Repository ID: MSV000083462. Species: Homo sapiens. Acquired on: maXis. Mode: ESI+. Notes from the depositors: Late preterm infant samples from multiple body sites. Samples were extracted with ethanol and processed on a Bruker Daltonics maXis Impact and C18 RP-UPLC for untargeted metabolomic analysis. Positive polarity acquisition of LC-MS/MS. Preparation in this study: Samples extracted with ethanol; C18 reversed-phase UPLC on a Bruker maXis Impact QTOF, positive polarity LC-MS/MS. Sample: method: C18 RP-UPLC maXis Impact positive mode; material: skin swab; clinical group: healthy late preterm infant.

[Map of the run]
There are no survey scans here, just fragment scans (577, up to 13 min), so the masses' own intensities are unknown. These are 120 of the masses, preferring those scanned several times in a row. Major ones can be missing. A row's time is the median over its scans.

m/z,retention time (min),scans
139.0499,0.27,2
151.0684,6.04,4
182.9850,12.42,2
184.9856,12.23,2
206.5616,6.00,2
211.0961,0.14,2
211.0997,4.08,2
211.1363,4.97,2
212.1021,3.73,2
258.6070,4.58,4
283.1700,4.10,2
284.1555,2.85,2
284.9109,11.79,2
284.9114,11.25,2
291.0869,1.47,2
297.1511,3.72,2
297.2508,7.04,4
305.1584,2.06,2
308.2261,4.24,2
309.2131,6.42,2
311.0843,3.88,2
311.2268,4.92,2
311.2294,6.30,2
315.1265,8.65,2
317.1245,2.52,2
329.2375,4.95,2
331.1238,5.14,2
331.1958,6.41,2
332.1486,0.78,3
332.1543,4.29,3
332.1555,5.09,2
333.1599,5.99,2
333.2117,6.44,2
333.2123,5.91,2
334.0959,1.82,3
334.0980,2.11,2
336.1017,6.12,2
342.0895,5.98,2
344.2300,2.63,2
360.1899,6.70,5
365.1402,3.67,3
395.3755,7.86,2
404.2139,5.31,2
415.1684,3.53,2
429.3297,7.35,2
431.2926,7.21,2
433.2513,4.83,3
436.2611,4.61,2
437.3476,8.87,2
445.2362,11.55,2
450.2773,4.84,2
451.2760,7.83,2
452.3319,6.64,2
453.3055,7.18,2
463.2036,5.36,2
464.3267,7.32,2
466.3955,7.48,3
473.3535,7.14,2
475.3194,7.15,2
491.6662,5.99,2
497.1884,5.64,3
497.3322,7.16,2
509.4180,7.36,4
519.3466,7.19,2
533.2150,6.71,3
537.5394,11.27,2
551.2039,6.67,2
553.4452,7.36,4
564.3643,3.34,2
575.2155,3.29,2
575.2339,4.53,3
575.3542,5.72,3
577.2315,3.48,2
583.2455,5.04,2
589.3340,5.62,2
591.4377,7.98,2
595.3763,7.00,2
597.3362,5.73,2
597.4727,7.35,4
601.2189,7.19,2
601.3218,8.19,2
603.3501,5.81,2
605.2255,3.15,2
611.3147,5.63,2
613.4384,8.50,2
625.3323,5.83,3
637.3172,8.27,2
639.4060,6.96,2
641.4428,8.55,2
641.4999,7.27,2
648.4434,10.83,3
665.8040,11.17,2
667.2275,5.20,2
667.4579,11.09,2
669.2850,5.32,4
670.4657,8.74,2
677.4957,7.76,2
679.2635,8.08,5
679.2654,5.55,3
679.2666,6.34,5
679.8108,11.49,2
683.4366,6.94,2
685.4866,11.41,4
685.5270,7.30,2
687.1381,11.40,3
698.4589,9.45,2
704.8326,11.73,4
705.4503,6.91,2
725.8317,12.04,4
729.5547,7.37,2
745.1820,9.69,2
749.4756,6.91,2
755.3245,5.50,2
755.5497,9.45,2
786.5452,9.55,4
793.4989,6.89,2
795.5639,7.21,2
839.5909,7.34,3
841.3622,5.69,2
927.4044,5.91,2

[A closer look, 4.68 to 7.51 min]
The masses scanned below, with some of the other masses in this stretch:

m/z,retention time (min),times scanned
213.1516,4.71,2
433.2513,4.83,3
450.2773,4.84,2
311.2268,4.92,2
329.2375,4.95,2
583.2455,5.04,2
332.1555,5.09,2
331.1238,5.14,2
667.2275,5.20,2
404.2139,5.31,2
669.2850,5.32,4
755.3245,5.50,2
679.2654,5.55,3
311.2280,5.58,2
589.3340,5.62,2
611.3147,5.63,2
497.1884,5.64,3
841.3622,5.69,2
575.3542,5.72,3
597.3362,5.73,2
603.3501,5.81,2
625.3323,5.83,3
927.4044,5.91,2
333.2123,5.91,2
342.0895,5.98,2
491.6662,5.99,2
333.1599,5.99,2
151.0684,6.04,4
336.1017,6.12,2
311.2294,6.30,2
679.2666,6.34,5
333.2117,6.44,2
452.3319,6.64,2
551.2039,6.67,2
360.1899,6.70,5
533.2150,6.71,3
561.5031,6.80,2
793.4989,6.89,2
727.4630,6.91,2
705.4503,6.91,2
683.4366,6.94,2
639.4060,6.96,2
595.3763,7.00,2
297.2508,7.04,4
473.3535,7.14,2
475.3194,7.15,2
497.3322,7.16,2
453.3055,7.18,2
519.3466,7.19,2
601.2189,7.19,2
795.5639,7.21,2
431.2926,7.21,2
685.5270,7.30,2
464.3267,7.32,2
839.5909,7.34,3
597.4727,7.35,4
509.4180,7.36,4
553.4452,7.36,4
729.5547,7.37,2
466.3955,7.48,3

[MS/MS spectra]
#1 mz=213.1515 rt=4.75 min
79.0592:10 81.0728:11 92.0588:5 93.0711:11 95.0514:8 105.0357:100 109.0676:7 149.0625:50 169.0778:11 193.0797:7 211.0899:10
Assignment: Best ion formula, uncertain: C12H21O3+. A better scan would help confirm this. Much of the strong signal is not assigned to this ion.

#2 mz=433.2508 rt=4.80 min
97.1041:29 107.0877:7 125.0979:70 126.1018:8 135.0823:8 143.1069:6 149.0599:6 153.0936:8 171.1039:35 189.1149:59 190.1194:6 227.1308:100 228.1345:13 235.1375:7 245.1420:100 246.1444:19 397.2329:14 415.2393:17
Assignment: Precursor loses H2O to 415.2393, 2 H2O to 397.2329. Fragments with one fitting formula: 125.0979 C8H13O+.

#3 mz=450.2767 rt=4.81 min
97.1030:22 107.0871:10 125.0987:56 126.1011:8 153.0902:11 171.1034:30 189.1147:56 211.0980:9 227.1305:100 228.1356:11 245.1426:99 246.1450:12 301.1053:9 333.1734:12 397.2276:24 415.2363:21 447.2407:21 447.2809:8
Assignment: Precursor loses H2O + NH3 to 415.2363. Fragments with one fitting formula: 107.0871 C8H11+, 97.1030 C7H13+. Ranked ion formulas (unconfirmed): C27H36N3O3+, score 0.17.

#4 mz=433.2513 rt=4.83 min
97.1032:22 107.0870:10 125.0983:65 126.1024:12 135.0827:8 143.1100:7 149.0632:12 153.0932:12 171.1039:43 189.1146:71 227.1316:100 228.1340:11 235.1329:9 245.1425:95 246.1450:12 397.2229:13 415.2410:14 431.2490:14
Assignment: Precursor loses H2O to 415.2410. Fragments with one fitting formula: 107.0870 C8H11+, 97.1032 C7H13+.

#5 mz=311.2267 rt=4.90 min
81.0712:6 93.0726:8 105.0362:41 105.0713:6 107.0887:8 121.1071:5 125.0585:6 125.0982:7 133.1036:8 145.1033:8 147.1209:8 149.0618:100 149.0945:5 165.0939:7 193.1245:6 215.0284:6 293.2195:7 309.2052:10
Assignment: Fragments with one fitting formula: 125.0982 C8H13O+, 81.0712 C6H9+.

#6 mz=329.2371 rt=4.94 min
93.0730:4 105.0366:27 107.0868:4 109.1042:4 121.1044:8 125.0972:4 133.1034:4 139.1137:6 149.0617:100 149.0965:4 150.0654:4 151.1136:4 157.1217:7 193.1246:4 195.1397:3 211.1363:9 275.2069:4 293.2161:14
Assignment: Precursor loses 2 H2O to 293.2161. Fragments with one fitting formula: 139.1137 C9H15O+.

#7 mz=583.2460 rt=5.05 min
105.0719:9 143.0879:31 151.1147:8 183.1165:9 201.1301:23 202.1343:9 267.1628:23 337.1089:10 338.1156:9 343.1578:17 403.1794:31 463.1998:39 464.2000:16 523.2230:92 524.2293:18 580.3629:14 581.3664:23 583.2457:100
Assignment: Best ion formula, uncertain: C28H39O13+. A better scan would help confirm this. Estimated probability 0.65.
Fragment ions:
- 583.2457 C28H39O13+ (precursor)
- 523.2230 C26H35O11+ (C2H4O2 lost)
- 463.1998 C24H31O9+ (C4H8O4 lost)
- 201.1301 C14H17O+
- 183.1165 C14H15+
- 105.0719 C8H9+

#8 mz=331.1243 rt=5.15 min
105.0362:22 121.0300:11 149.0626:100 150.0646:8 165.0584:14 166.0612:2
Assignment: Ranked ion formulas (unconfirmed): C16H19N4O2S+, score 0.18.

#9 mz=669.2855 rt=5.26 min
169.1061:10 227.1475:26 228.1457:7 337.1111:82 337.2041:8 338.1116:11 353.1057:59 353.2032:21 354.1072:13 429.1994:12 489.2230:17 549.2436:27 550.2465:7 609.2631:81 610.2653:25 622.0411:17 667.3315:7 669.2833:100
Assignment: Precursor loses C2H4O2 to 609.2631, C6H12O6 to 489.2230.

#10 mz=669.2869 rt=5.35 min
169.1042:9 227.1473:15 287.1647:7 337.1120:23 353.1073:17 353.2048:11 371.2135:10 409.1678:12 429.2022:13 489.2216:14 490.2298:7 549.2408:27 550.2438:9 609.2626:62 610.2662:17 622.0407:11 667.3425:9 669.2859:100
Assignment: Precursor loses C2H4O2 to 609.2626, C6H12O6 to 489.2216.

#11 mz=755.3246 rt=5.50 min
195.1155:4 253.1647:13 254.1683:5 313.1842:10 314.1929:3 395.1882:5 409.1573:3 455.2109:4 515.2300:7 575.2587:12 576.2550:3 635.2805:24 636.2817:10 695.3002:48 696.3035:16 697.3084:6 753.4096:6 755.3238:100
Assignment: Precursor loses C2H4O2 to 695.3002, C6H12O6 to 575.2587.

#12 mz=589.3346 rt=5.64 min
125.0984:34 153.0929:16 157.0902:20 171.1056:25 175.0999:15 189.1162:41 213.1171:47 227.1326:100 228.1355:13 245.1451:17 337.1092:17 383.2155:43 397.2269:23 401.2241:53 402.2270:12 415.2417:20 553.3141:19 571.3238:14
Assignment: Precursor loses H2O to 571.3238, 2 H2O to 553.3141.

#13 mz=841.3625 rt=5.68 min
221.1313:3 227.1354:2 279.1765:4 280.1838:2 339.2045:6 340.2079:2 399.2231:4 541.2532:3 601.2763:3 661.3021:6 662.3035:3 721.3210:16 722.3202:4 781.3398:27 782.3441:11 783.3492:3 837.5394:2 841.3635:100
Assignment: Precursor loses C2H4O2 to 781.3398, C6H12O6 to 661.3021.

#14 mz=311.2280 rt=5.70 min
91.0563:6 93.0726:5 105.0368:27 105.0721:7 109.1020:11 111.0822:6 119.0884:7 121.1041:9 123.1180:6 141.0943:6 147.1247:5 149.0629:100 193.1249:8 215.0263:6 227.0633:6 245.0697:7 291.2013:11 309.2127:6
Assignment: Fragments with one fitting formula: 147.1247 C5H15N4O+, 123.1180 C9H15+, 111.0822 C7H11O+, 109.1020 C8H13+.

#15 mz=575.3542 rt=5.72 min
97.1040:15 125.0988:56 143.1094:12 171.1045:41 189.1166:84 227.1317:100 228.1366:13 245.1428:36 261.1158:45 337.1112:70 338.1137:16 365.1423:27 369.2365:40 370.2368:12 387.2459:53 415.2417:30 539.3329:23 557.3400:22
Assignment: Best ion formula, uncertain: C28H51N2O10+. This spectrum alone may not be enough to confirm it. Estimated probability 0.56.
Fragment ions:
- 557.3400 C28H49N2O9+ (H2O lost)
- 539.3329 C28H47N2O8+ (2 H2O lost)
- 387.2459 C19H35N2O6+ (C9H16O4 lost)
- 365.1423 C15H25O10+
- 337.1112 C13H21O10+

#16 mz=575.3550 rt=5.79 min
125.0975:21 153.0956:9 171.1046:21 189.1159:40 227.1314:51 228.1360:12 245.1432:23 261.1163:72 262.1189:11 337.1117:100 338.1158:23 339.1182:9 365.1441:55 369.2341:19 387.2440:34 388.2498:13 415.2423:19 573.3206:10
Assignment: Best ion formula, uncertain: C28H51N2O10+. This spectrum alone may not be enough to confirm it. Estimated probability 0.52.
Fragment ions:
- 415.2423 C20H35N2O7+ (C8H16O3 lost)
- 365.1441 C15H25O10+
- 337.1117 C13H21O10+
- 125.0975 C8H13O+

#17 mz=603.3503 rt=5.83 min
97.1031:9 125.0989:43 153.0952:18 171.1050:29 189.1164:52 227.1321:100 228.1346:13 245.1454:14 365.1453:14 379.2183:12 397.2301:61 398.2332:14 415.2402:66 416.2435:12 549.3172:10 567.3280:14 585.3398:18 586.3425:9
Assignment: Precursor loses H2O to 585.3398, 2 H2O to 567.3280. Fragments with one fitting formula: 97.1031 C7H13+.

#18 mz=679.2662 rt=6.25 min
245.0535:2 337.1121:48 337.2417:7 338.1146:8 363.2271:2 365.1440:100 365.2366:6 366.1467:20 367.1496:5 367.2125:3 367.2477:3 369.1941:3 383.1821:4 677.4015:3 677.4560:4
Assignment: Ranked ion formulas (unconfirmed): C33H43O15+, score 0.12.

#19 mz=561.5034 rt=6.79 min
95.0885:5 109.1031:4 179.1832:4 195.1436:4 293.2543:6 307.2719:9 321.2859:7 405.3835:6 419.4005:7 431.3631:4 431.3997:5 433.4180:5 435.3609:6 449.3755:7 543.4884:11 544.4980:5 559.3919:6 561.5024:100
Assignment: Fragments with one fitting formula: 109.1031 C8H13+. Ranked ion formulas (unconfirmed): C35H65N2O3+, score 0.09.

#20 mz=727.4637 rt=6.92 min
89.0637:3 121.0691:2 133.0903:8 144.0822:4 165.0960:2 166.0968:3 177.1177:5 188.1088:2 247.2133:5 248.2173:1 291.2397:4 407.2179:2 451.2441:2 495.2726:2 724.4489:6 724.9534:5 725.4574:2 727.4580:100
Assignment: Best ion formula, uncertain: C37H68NaO12+. This ion alone may not settle the call.

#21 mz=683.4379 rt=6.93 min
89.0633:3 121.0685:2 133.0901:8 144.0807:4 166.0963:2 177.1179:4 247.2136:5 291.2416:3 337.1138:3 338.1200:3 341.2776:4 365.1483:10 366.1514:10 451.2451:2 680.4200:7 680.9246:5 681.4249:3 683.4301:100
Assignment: Best ion formula, uncertain: C35H64NaO11+. A better scan would help confirm this.

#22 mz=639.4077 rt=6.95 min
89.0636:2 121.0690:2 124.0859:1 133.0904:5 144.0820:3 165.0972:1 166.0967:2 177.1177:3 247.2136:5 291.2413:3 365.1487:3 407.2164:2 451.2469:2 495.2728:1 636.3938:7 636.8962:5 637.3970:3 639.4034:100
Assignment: Best ion formula, uncertain: C33H60NaO10+. A better scan would help confirm this.

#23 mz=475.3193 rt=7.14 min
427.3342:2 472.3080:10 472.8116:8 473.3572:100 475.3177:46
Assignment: Best ion formula, uncertain: C27H43N2O5+. This spectrum alone may not be enough to confirm it.

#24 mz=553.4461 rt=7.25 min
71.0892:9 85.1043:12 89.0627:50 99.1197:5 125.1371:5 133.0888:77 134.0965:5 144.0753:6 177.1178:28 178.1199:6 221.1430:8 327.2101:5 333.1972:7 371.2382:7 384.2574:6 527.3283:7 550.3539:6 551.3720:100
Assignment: Best ion formula, uncertain: C28H61N2O8+. This ion alone may not settle the call. Much of the strong signal is not assigned to this ion.

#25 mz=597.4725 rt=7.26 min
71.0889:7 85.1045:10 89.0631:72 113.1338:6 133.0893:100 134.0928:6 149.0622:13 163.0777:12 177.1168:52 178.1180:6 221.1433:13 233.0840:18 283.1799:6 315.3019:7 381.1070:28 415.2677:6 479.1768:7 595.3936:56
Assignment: Fragments with one fitting formula: 113.1338 C8H17+.

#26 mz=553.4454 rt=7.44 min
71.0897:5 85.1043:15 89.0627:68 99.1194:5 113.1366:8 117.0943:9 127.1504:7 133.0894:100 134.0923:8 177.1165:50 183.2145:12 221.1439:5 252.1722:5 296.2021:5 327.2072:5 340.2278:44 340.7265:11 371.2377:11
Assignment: Best ion formula, uncertain: C28H61N2O8+. This ion alone may not settle the call. Estimated probability 0.86.
Fragment ions:
- 371.2377 C15H35N2O8+ (C13H26 lost)
- 296.2021 C20H26NO+

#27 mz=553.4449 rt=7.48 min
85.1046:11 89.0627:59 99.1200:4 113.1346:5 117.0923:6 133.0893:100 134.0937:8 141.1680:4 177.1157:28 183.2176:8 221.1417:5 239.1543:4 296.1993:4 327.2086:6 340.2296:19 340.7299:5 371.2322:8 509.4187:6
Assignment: Best ion formula, uncertain: C28H61N2O8+. This ion alone may not settle the call. Estimated probability 0.89.
Fragment ions:
- 509.4187 C26H57N2O7+ (C2H4O lost)
- 340.2296 C15H34NO7+
- 296.1993 C20H26NO+
- 239.1543 C16H19N2+
- 117.0923 C6H13O2+
- 113.1346 C8H17+

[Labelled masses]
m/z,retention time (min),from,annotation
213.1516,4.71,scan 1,tentatively C12H21O3+ (the spectrum may be mixed)
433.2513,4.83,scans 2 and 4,unassigned
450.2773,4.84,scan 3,unassigned
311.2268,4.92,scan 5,unassigned
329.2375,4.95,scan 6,unassigned
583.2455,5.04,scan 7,tentatively C28H39O13+
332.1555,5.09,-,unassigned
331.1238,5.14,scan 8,unassigned
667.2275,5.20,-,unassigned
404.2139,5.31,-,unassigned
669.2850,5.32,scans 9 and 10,unassigned
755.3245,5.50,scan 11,unassigned
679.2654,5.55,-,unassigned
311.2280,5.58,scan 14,unassigned
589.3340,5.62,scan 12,unassigned
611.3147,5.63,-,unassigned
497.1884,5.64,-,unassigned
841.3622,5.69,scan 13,unassigned
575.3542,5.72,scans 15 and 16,tentatively C28H51N2O10+
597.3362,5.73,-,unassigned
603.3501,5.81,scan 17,unassigned
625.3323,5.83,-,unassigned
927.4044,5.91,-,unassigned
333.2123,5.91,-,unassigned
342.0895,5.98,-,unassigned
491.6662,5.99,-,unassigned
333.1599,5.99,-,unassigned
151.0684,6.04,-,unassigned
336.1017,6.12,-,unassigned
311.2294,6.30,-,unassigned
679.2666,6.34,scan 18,unassigned
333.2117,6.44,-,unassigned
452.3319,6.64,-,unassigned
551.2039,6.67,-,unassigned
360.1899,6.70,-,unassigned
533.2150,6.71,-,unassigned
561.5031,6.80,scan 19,unassigned
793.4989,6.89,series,"likely an ethoxylated polymer, in a series with steps of C2H4O"
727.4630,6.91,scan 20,"tentatively C37H68NaO12+, in a PEG-type series, so probably a contaminant"
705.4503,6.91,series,"likely an ethoxylated polymer, in a series with steps of C2H4O"
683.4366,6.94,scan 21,"tentatively C35H64NaO11+, in a PEG-type series, so probably a contaminant"
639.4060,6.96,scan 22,"tentatively C33H60NaO10+, in a PEG-type series, so probably a contaminant"
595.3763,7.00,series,"likely an ethoxylated polymer, in a series with steps of C2H4O"
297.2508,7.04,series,"likely an ethoxylated polymer, in a series with steps of C2H4O"
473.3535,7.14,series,"likely an ethoxylated polymer, in a series with steps of C2H4O"
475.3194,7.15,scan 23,tentatively C27H43N2O5+
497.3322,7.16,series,"likely an ethoxylated polymer, in a series with steps of C2H4O"
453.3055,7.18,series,"likely an ethoxylated polymer, in a series with steps of C2H4O"
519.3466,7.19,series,"likely an ethoxylated polymer, in a series with steps of C2H4O"
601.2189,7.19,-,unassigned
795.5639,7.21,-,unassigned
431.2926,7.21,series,"likely an ethoxylated polymer, in a series with steps of C2H4O"
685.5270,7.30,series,"likely an ethoxylated polymer, in a series with steps of C2H4O"
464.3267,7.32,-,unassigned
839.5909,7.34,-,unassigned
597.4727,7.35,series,"likely an ethoxylated polymer, in a series with steps of C2H4O"
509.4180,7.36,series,"likely an ethoxylated polymer, in a series with steps of C2H4O"
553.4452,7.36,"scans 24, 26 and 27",tentatively C28H61N2O8+ (the spectrum may be mixed)
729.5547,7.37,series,"likely an ethoxylated polymer, in a series with steps of C2H4O"
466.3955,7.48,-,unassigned